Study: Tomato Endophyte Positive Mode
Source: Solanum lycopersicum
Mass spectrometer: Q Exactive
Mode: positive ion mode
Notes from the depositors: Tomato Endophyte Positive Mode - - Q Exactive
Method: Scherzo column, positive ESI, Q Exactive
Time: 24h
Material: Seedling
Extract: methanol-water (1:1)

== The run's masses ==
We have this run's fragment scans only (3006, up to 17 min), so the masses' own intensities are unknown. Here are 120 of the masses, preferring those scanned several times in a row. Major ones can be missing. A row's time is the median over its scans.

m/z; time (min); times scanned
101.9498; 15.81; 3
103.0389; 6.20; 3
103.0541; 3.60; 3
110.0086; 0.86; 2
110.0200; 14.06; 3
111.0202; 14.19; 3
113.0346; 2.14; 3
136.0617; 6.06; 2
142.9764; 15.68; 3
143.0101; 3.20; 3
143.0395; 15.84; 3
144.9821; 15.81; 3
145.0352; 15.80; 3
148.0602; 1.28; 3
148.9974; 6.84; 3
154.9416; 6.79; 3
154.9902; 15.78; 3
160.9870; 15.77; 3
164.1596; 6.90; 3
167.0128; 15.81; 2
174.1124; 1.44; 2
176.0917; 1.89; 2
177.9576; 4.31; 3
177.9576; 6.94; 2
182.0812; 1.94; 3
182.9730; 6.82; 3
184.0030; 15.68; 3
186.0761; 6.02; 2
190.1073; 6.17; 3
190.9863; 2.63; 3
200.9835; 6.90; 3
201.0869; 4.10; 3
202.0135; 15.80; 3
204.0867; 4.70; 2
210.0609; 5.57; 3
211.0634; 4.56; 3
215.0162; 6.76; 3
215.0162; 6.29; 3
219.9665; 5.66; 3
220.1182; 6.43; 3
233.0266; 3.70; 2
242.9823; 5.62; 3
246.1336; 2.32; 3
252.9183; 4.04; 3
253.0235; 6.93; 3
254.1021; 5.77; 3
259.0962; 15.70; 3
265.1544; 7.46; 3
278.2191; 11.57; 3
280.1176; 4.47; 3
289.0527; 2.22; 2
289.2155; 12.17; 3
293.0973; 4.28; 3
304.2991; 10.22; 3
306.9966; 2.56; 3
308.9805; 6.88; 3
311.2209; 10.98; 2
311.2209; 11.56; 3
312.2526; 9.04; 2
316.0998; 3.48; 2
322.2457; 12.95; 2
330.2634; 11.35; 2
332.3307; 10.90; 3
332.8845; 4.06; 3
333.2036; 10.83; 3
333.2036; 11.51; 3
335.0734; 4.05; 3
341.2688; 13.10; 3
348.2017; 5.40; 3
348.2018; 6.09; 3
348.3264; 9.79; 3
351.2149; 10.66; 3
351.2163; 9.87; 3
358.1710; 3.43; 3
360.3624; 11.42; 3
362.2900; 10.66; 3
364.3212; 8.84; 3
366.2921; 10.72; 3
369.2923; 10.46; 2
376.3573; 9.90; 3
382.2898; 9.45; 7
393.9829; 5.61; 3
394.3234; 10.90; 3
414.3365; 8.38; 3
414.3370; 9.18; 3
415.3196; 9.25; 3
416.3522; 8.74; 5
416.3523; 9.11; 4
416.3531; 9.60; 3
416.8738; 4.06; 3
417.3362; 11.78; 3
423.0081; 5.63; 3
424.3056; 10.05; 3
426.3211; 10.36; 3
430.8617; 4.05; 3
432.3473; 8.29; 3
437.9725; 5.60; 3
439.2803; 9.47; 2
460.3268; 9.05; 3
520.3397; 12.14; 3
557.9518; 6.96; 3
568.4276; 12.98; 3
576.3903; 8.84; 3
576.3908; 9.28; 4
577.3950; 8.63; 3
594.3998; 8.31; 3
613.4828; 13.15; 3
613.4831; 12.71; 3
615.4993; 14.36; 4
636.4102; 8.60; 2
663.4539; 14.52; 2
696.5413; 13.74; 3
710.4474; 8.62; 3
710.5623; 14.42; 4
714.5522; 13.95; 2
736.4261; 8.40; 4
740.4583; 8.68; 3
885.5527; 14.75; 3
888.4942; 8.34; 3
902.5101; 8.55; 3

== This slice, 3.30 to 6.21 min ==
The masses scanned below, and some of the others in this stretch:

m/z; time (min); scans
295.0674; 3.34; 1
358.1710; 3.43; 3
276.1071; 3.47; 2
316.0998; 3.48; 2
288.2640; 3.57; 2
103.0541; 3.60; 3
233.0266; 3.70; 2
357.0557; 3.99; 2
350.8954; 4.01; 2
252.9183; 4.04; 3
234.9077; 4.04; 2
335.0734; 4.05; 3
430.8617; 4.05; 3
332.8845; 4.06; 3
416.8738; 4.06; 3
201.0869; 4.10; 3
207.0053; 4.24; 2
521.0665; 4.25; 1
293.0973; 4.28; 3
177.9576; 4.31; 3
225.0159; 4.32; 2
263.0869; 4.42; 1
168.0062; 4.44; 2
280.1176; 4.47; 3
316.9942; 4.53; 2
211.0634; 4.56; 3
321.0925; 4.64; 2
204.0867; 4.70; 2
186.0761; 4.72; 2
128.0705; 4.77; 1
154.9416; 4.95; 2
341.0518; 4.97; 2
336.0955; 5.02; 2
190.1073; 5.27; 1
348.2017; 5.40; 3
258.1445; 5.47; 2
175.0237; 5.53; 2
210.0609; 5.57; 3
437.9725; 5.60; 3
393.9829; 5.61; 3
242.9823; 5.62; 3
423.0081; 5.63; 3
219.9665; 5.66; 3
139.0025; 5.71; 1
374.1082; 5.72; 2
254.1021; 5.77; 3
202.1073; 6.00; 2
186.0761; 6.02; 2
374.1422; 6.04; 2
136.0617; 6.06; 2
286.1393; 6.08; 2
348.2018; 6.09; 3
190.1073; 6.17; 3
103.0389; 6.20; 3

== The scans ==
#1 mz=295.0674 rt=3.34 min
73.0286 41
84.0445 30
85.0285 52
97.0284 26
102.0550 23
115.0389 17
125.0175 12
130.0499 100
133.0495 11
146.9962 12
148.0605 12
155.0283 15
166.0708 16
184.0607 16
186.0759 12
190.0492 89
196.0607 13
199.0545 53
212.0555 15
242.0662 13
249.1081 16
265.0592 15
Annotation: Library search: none. No confident formula. Low-mass fragments fit 148.0605 C5H10NO4+, 130.0499 C5H8NO3+, 115.0389 C5H7O3+, 102.0550 C4H8NO2+, 97.0284 C5H5O2+, 85.0285 C4H5O2+, 84.0445 C4H6NO+, 73.0286 C3H5O2+.

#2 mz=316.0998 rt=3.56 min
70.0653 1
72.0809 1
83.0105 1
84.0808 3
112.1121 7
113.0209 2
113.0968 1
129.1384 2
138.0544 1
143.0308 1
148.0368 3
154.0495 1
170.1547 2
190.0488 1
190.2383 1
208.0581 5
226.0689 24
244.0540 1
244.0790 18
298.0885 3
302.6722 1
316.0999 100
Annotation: Formula C11H19NO8, ion [M+Na]+. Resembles N-Acetylmuramic Acid (CC(=O)NC1C(O)OC(CO)C(O)C1OC(C)C(=O)O) but not peak for peak; possibly an isomer. Belongs to Organic oxygen compounds > Organooxygen compounds.
Peak assignments: 83.0105 = C2H4NaO2+; 113.0209 = C3H6NaO3+; 138.0544 = C7H8NO2+; 143.0308 = C4H8NaO4+ (C7H11NO4 lost); 148.0368 = C6H7NNaO2+ (C5H12O6 lost); 208.0581 = C8H11NNaO4+ (C3H8O4 lost); 226.0689 = C8H13NNaO5+ (C3H6O3 lost); 244.0790 = C8H15NNaO6+ (C3H4O2 lost); 298.0885 = C11H17NNaO7+ (H2O lost); 316.0999 = precursor

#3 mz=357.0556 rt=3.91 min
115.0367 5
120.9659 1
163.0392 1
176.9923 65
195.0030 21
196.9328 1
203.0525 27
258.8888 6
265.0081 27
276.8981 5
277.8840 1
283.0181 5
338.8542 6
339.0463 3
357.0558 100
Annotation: Likely formula C9H19O11P ([M+Na]+, ion C9H19NaO11P+).
Possible structures for C9H19O11P [M+Na]+ (probability): 0.40 Glycerylphosphoinositol, O=P(O)(OCC(O)CO)OC1C(O)C(O)C(O)C(O)C1O; 0.05 O=P(O)(OC(CO)CO)OC1C(O)C(O)C(O)C(O)C1O (in silico); 0.04 O=P(O)(OCC(O)CO)OC1OC(CO)C(O)C(O)C1O; 0.51 not listed
Peak assignments: 115.0367 = C3H8NaO3+; 176.9923 = C3H7NaO5P+ (C6H12O6 lost); 195.0030 = C3H9NaO6P+ (C6H10O5 lost); 203.0525 = C6H12NaO6+ (C3H7O5P lost); 265.0081 = C6H11NaO8P+ (C3H8O3 lost); 283.0181 = C6H13NaO9P+ (C3H6O2 lost); 357.0558 = precursor

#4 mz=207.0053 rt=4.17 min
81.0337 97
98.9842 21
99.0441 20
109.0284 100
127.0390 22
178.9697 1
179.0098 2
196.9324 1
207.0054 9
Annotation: Composition C6H8O6P+; not identified further.
Peak assignments: 81.0337 = C5H5O+ (CH3O5P lost); 98.9842 = H4O4P+ (C6H4O2 lost); 99.0441 = C5H7O2+ (CHO4P lost); 109.0284 = C6H5O2+ (H3PO4 lost); 127.0390 = C6H7O3+ (HPO3 lost); 207.0054 = precursor

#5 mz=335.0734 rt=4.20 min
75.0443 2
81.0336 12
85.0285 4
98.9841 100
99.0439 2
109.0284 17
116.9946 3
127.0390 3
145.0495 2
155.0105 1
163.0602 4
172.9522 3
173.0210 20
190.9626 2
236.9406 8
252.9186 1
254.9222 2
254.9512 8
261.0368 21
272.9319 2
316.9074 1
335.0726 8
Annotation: This mass peaks at the same time as that of scan 3, and the two masses fit one molecule, C9H19O11P, as [M+Na]+ there and [M+H]+ here. The ion is then C9H20O11P+.
Possible structures for C9H19O11P [M+H]+ (probability): 0.39 Glycerylphosphoinositol, O=P(O)(OCC(O)CO)OC1C(O)C(O)C(O)C(O)C1O; 0.04 O=P(O)(OCC(O)CO)OC1OC(CO)C(O)C(O)C1O; 0.03 O=P(O)(OC(CO)CO)OC1C(O)C(O)C(O)C(O)C1O (in silico); 0.54 not listed
Peak assignments: 81.0336 = C5H5O+; 98.9841 = H4O4P+; 109.0284 = C6H5O2+; 163.0602 = C6H11O5+ (C3H9O6P lost); 173.0210 = C3H10O6P+ (C6H10O5 lost); 261.0368 = C6H14O9P+ (C3H6O2 lost); 335.0726 = precursor

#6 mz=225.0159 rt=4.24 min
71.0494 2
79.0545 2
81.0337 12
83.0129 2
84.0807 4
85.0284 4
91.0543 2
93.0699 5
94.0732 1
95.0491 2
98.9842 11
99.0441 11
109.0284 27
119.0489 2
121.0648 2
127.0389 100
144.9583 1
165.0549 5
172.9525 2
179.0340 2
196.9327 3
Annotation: Composition C6H10O7P+; not identified further.
Possible structures (probability): 0.06 O=P1(O)OCC2OC(O)C(O)C(O)C2O1 as [M+H-H2O]+; 0.04 O=C1C=CC(C(O)COP(=O)(O)O)O1 as [M+H]+; 0.04 O=C1COP(=O)(O)OCC(O)C(O)C1O as [M+H-H2O]+; 0.86 not listed
Peak assignments: 81.0337 = C5H5O+ (CH5O6P lost); 98.9842 = H4O4P+ (C6H6O3 lost); 99.0441 = C5H7O2+ (CH3O5P lost); 109.0284 = C6H5O2+; 127.0389 = C6H7O3+ (H3PO4 lost)

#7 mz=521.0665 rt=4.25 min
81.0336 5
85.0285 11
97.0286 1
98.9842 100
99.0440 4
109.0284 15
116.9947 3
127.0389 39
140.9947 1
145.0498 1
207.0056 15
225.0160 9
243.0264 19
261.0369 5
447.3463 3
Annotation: Composition C12H27O18P2+; not identified further. Class: Organooxygen compounds.
Peak assignments: 81.0336 = C5H5O+; 85.0285 = C4H5O2+; 98.9842 = H4O4P+; 99.0440 = C5H7O2+; 109.0284 = C6H5O2+; 127.0389 = C6H7O3+; 207.0056 = C6H8O6P+; 225.0160 = C6H10O7P+; 243.0264 = C6H12O8P+; 261.0369 = C6H14O9P+

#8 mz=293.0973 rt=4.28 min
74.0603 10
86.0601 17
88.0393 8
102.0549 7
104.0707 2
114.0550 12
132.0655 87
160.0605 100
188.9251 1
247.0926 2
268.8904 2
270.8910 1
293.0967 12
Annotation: [M+H]+, C10H16N2O8, C(C(=O)O)N(CCN(CC(=O)O)CC(=O)O)CC(=O)O, EDTA [level 2]. Class: Organic acids and derivatives > Carboxylic acids and derivatives.
Peak assignments: 74.0603 = C3H8NO+; 86.0601 = C4H8NO+; 88.0393 = C3H6NO2+; 102.0549 = C4H8NO2+ (C6H9NO6 lost); 104.0707 = C4H10NO2+ (C6H7NO6 lost); 114.0550 = C5H8NO2+ (C5H9NO6 lost); 132.0655 = C5H10NO3+ (C5H7NO5 lost); 160.0605 = C6H10NO4+ (piece *CCN(CC(=O)O)CC(=O)O); 247.0926 = C9H15N2O6+ (CH2O2 lost); 293.0967 = precursor

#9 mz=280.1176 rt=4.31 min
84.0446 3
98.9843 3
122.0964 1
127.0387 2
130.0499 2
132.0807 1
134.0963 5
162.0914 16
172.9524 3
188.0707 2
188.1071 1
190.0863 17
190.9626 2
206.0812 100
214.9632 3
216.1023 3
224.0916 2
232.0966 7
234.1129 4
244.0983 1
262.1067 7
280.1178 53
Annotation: Composition C14H18NO5+; not identified further.
Peak assignments: 134.0963 = C9H12N+ (C5H6O5 lost); 162.0914 = C10H12NO+ (C4H6O4 lost); 190.0863 = C11H12NO2+ (C3H6O3 lost); 206.0812 = C11H12NO3+ (C3H6O2 lost); 232.0966 = C13H14NO3+ (CH4O2 lost); 234.1129 = C13H16NO3+ (CH2O2 lost); 262.1067 = C14H16NO4+ (H2O lost); 280.1178 = precursor

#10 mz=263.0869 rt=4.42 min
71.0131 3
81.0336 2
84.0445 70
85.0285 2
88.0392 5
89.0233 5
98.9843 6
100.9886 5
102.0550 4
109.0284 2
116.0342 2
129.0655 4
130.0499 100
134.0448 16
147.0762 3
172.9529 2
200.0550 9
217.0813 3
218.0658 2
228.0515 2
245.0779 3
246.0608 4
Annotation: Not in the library, but it fragments like .gamma.-Glutamyl-L-glutamic Acid (NC(CCC(=O)NC(CCC(=O)O)C(=O)O)C(=O)O) offset by -14.0157 = -CH2. That gives C9H14N2O7 ([M+H]+). The formula is firmer than the structure.
Peak assignments: 71.0131 = C3H3O2+ (C6H12N2O5 lost); 84.0445 = C4H6NO+ (C5H9NO6 lost); 85.0285 = C4H5O2+ (C5H10N2O5 lost); 88.0392 = C3H6NO2+ (C6H9NO5 lost); 102.0550 = C4H8NO2+ (C5H7NO5 lost); 109.0284 = C6H5O2+ (C3H10N2O5 lost); 116.0342 = C4H6NO3+ (C5H9NO4 lost); 130.0499 = C5H8NO3+ (C4H7NO4 lost); 134.0448 = C4H8NO4+ (C5H7NO3 lost); 147.0762 = C5H11N2O3+ (C4H4O4 lost); 200.0550 = C8H10NO5+ (CH5NO2 lost); 245.0779 = C9H13N2O6+ (H2O lost); 246.0608 = C9H12NO7+ (NH3 lost)

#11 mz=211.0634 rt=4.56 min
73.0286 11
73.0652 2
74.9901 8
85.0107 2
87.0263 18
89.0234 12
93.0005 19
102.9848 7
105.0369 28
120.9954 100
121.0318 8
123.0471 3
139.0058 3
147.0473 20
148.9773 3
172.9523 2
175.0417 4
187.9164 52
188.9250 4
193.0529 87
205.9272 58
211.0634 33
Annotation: Likely formula C7H14O5S ([M+H]+, ion C7H15O5S+).
Peak assignments: 73.0286 = C3H5O2+ (C4H10O3S lost); 74.9901 = C2H3OS+ (C5H12O4 lost); 87.0263 = C4H7S+ (C3H8O5 lost); 89.0234 = C3H5O3+ (C4H10O2S lost); 93.0005 = C2H5O2S+ (C5H10O3 lost); 102.9848 = C3H3O2S+; 105.0369 = C4H9OS+ (C3H6O4 lost); 120.9954 = C3H5O3S+ (C4H10O2 lost); 121.0318 = C4H9O2S+ (C3H6O3 lost); 147.0473 = C6H11O2S+ (CH2O2 + H2O lost); 193.0529 = C7H13O4S+ (H2O lost); 211.0634 = precursor

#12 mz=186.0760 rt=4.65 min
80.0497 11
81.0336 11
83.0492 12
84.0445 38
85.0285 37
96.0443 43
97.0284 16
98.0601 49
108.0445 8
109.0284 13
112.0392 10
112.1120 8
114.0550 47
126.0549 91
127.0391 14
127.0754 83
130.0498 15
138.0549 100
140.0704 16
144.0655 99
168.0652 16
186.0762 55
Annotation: Composition C8H12NO4+; not identified further.
Peak assignments: 80.0497 = C5H6N+ (C3H6O4 lost); 81.0336 = C5H5O+ (C3H7NO3 lost); 83.0492 = C5H7O+ (C3H5NO3 lost); 84.0445 = C4H6NO+ (C4H6O3 lost); 85.0285 = C4H5O2+ (C4H7NO2 lost); 96.0443 = C5H6NO+ (C3H6O3 lost); 97.0284 = C5H5O2+ (C3H7NO2 lost); 98.0601 = C5H8NO+ (C3H4O3 lost); 108.0445 = C6H6NO+ (C2H6O3 lost); 109.0284 = C6H5O2+ (C2H7NO2 lost); 112.0392 = C5H6NO2+ (C3H6O2 lost); 114.0550 = C5H8NO2+ (C3H4O2 lost); 126.0549 = C6H8NO2+ (C2H4O2 lost); 127.0391 = C6H7O3+ (C2H5NO lost); 127.0754 = C7H11O2+ (CHNO2 lost); 130.0498 = C5H8NO3+ (C3H4O lost); 138.0549 = C7H8NO2+ (CH4O2 lost); 140.0704 = C7H10NO2+ (CH2O2 lost); 144.0655 = C6H10NO3+ (C2H2O lost); 168.0652 = C8H10NO3+ (H2O lost); 186.0762 = precursor

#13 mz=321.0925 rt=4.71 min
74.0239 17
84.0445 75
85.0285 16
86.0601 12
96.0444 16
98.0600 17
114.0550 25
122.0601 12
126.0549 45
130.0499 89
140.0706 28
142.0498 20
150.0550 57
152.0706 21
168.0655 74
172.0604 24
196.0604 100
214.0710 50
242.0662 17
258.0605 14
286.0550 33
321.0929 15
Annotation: Composition C11H17N2O9+; not identified further. Class: Carboxylic acids and derivatives.
Peak assignments: 74.0239 = C2H4NO2+; 84.0445 = C4H6NO+; 85.0285 = C4H5O2+; 86.0601 = C4H8NO+; 96.0444 = C5H6NO+; 98.0600 = C5H8NO+; 114.0550 = C5H8NO2+; 122.0601 = C7H8NO+ (C4H9NO8 lost); 126.0549 = C6H8NO2+ (C5H9NO7 lost); 130.0499 = C5H8NO3+ (C6H9NO6 lost); 140.0706 = C7H10NO2+ (C4H7NO7 lost); 142.0498 = C6H8NO3+ (C5H9NO6 lost); 150.0550 = C8H8NO2+ (C3H9NO7 lost); 152.0706 = C8H10NO2+ (C3H7NO7 lost); 168.0655 = C8H10NO3+ (C3H7NO6 lost); 172.0604 = C7H10NO4+ (C4H7NO5 lost); 196.0604 = C9H10NO4+ (C2H7NO5 lost); 214.0710 = C9H12NO5+ (C2H5NO4 lost); 242.0662 = C10H12NO6+ (CH5NO3 lost); 258.0605 = C10H12NO7+ (CH5NO2 lost); 286.0550 = C11H12NO8+ (H2O + NH3 lost); 321.0929 = precursor

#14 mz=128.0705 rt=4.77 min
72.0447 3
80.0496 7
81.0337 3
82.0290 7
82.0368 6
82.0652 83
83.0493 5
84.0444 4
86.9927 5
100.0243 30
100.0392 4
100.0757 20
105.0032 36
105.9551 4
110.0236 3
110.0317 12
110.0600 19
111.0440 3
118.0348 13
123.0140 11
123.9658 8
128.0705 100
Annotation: Composition C6H10NO2+; not identified further.
Peak assignments: 80.0496 = C5H6N+ (CH4O2 lost); 81.0337 = C5H5O+ (CH5NO lost); 82.0290 = C4H4NO+ (C2H6O lost); 82.0652 = C5H8N+ (CH2O2 lost); 83.0493 = C5H7O+ (CH3NO lost); 84.0444 = C4H6NO+ (C2H4O lost); 100.0392 = C4H6NO2+ (C2H4 lost); 100.0757 = C5H10NO+ (CO lost); 110.0600 = C6H8NO+ (H2O lost); 128.0705 = precursor

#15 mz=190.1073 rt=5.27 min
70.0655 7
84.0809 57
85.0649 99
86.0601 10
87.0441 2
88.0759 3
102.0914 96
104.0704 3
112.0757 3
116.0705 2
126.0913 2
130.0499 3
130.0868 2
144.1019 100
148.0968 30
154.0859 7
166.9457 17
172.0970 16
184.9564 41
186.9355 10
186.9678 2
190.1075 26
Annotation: Composition C8H16NO4+; not identified further.
Peak assignments: 70.0655 = C4H8N+ (C4H8O4 lost); 84.0809 = C5H10N+ (C3H6O4 lost); 85.0649 = C5H9O+ (C3H7NO3 lost); 86.0601 = C4H8NO+ (C4H8O3 lost); 102.0914 = C5H12NO+ (C3H4O3 lost); 144.1019 = C7H14NO2+ (CH2O2 lost); 148.0968 = C6H14NO3+ (C2H2O lost); 154.0859 = C8H12NO2+ (2 H2O lost); 172.0970 = C8H14NO3+ (H2O lost); 190.1075 = precursor

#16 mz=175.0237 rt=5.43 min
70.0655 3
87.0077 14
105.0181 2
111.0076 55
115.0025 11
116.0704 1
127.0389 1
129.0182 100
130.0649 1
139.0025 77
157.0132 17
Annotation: Composition C6H7O6+; not identified further.
Peak assignments: 87.0077 = C3H3O3+ (C3H4O3 lost); 111.0076 = C5H3O3+ (CH2O2 + H2O lost); 115.0025 = C4H3O4+ (C2H4O2 lost); 129.0182 = C5H5O4+ (CH2O2 lost); 157.0132 = C6H5O5+ (H2O lost)

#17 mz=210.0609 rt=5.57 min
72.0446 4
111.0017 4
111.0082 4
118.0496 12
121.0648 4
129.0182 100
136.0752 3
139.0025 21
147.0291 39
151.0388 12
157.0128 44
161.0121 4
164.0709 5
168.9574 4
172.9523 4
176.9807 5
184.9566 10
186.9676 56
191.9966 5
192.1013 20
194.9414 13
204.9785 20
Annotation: Tentatively Citric acid, O=C(O)CC(O)(CC(=O)O)C(=O)O (C6H8O7, [M+NH4]+).
Possible structures for C6H8O7 [M+NH4]+ (probability): 0.59 Citric acid, O=C(O)CC(O)(CC(=O)O)C(=O)O; 0.41 not listed
Peak assignments: 129.0182 = C5H5O4+; 147.0291 = C5H7O5+ (CH5NO2 lost); 157.0128 = C6H5O5+ (2 H2O + NH3 lost)

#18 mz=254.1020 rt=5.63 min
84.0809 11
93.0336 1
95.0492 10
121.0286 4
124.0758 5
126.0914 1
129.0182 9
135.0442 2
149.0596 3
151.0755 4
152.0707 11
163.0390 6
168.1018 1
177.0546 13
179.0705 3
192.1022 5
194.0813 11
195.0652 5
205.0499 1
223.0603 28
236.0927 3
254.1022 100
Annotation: Likely formula C12H15NO5 ([M+H]+, ion C12H16NO5+).
Peak assignments: 84.0809 = C5H10N+ (C7H6O5 lost); 93.0336 = C6H5O+ (C6H11NO4 lost); 95.0492 = C6H7O+ (C6H9NO4 lost); 121.0286 = C7H5O2+ (C5H11NO3 lost); 124.0758 = C7H10NO+ (C5H6O4 lost); 126.0914 = C7H12NO+ (C5H4O4 lost); 129.0182 = C5H5O4+ (C7H11NO lost); 135.0442 = C8H7O2+ (C4H9NO3 lost); 149.0596 = C9H9O2+ (C3H7NO3 lost); 151.0755 = C9H11O2+ (C3H5NO3 lost); 152.0707 = C8H10NO2+ (C4H6O3 lost); 163.0390 = C9H7O3+ (C3H9NO2 lost); 168.1018 = C9H14NO2+ (C3H2O3 lost); 177.0546 = C10H9O3+ (C2H7NO2 lost); 179.0705 = C10H11O3+ (C2H5NO2 lost); 192.1022 = C11H14NO2+ (CH2O3 lost); 194.0813 = C10H12NO3+ (C2H4O2 lost); 195.0652 = C10H11O4+ (C2H5NO lost); 205.0499 = C11H9O4+; 223.0603 = C11H11O5+ (CH5N lost); 236.0927 = C12H14NO4+ (H2O lost); 254.1022 = precursor

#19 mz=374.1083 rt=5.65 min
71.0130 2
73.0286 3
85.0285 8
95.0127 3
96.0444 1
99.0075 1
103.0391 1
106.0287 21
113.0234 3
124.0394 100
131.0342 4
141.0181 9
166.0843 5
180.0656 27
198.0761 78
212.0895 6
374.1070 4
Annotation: Composition C15H20NO10+; not identified further. Class: Organooxygen compounds.
Peak assignments: 85.0285 = C4H5O2+; 106.0287 = C6H4NO+; 124.0394 = C6H6NO2+; 131.0342 = C5H7O4+; 141.0181 = C6H5O4+; 180.0656 = C9H10NO3+ (C6H10O7 lost); 198.0761 = C9H12NO4+ (C6H8O6 lost); 374.1070 = precursor

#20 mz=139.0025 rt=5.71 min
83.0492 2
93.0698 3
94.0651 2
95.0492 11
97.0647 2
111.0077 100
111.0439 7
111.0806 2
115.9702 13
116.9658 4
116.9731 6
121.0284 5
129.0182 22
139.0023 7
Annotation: Composition C6H3O4+; not identified further.
Peak assignments: 111.0077 = C5H3O3+ (CO lost); 139.0023 = precursor

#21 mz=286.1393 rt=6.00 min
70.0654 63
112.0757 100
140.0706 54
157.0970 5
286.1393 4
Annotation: Likely formula C12H19N3O5 ([M+H]+, ion C12H20N3O5+).
Possible structures for C12H19N3O5 [M+H]+ (probability): 0.15 CC(=O)N1CCCC1C(=O)NC(CCC(N)=O)C(=O)O (in silico); 0.85 not listed
Peak assignments: 70.0654 = C4H8N+; 112.0757 = C6H10NO+ (C6H10N2O4 lost); 140.0706 = C7H10NO2+ (C5H10N2O3 lost); 157.0970 = C7H13N2O2+ (C5H7NO3 lost); 286.1393 = precursor

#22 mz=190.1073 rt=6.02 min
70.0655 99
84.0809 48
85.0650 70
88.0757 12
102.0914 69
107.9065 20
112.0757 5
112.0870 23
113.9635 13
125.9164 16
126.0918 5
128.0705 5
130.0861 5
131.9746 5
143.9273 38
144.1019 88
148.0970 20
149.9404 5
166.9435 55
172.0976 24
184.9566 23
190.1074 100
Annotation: Composition C8H16NO4+; not identified further.
Peak assignments: 70.0655 = C4H8N+ (C4H8O4 lost); 84.0809 = C5H10N+ (C3H6O4 lost); 85.0650 = C5H9O+ (C3H7NO3 lost); 88.0757 = C4H10NO+ (C4H6O3 lost); 102.0914 = C5H12NO+ (C3H4O3 lost); 112.0757 = C6H10NO+ (C2H6O3 lost); 126.0918 = C7H12NO+ (CH2O2 + H2O lost); 128.0705 = C6H10NO2+ (C2H6O2 lost); 130.0861 = C6H12NO2+ (C2H4O2 lost); 144.1019 = C7H14NO2+ (CH2O2 lost); 148.0970 = C6H14NO3+ (C2H2O lost); 172.0976 = C8H14NO3+ (H2O lost); 190.1074 = precursor

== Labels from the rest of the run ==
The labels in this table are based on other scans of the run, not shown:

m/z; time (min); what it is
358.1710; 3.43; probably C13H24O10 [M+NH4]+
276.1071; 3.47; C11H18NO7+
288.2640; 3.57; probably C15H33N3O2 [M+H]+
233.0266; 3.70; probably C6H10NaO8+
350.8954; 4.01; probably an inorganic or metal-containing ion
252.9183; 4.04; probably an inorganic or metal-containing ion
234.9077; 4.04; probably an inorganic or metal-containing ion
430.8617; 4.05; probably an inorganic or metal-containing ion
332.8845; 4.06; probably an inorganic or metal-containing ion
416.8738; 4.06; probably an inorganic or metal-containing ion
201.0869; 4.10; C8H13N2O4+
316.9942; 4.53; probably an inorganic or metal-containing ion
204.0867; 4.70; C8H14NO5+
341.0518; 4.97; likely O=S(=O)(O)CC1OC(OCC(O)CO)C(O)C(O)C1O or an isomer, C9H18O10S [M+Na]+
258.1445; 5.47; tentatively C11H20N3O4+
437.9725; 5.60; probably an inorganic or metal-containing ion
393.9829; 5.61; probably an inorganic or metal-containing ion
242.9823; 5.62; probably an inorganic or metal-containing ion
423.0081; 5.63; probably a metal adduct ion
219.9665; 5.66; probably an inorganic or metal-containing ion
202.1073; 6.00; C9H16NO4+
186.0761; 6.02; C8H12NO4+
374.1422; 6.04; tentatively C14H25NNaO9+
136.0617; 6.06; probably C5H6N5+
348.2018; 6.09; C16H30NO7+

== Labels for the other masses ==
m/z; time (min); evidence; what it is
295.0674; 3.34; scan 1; no label
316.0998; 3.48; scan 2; tentatively N-Acetylmuramic Acid or an isomer, C11H19NO8 [M+Na]+
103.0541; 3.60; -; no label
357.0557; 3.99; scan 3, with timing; probably [M+Na]+ of the molecule that gives 335.0734 (C9H19O11P)
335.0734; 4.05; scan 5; probably C9H19O11P [M+H]+
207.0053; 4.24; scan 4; C6H8O6P+
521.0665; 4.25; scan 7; C12H27O18P2+
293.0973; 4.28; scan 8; putatively EDTA, C10H16N2O8 [M+H]+, usually a lab contaminant
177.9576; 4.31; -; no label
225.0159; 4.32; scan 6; C6H10O7P+
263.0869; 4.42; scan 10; probably C9H14N2O7 [M+H]+
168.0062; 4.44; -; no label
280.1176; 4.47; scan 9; C14H18NO5+
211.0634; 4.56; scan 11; probably C7H14O5S [M+H]+
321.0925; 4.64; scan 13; C11H17N2O9+
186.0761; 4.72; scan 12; C8H12NO4+
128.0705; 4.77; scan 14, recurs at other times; C6H10NO2+ (perhaps background, or a peak's tail)
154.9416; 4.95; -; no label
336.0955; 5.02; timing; probably [M+NH4]+ of the molecule that gives 341.0518 (likely O=S(=O)(O)CC1OC(OCC(O)CO)C(O)C(O)C1O or an isomer)
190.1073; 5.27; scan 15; C8H16NO4+
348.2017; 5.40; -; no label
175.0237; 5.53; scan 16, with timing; probably [M+H-H2O]+ of the molecule that gives 210.0609 (tentatively Citric acid)
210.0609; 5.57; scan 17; tentatively Citric acid, C6H8O7 [M+NH4]+
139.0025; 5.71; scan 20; C6H3O4+
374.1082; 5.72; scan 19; C15H20NO10+
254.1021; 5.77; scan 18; probably C12H15NO5 [M+H]+
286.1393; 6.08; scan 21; probably C12H19N3O5 [M+H]+
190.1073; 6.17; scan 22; C8H16NO4+
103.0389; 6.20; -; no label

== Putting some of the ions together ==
- At 4.05 min, 2 masses probably come from one molecule, C9H19O11P: 335.0734 [M+H]+ and 357.0557 [M+Na]+.
- At 4.97 min, 2 masses probably come from one molecule, likely O=S(=O)(O)CC1OC(OCC(O)CO)C(O)C(O)C1O or an isomer (C9H18O10S): 341.0518 [M+Na]+ and 336.0955 [M+NH4]+.
- At 5.57 min, 2 masses probably come from one molecule, tentatively Citric acid (C6H8O7): 210.0609 [M+NH4]+ and 175.0237 [M+H-H2O]+.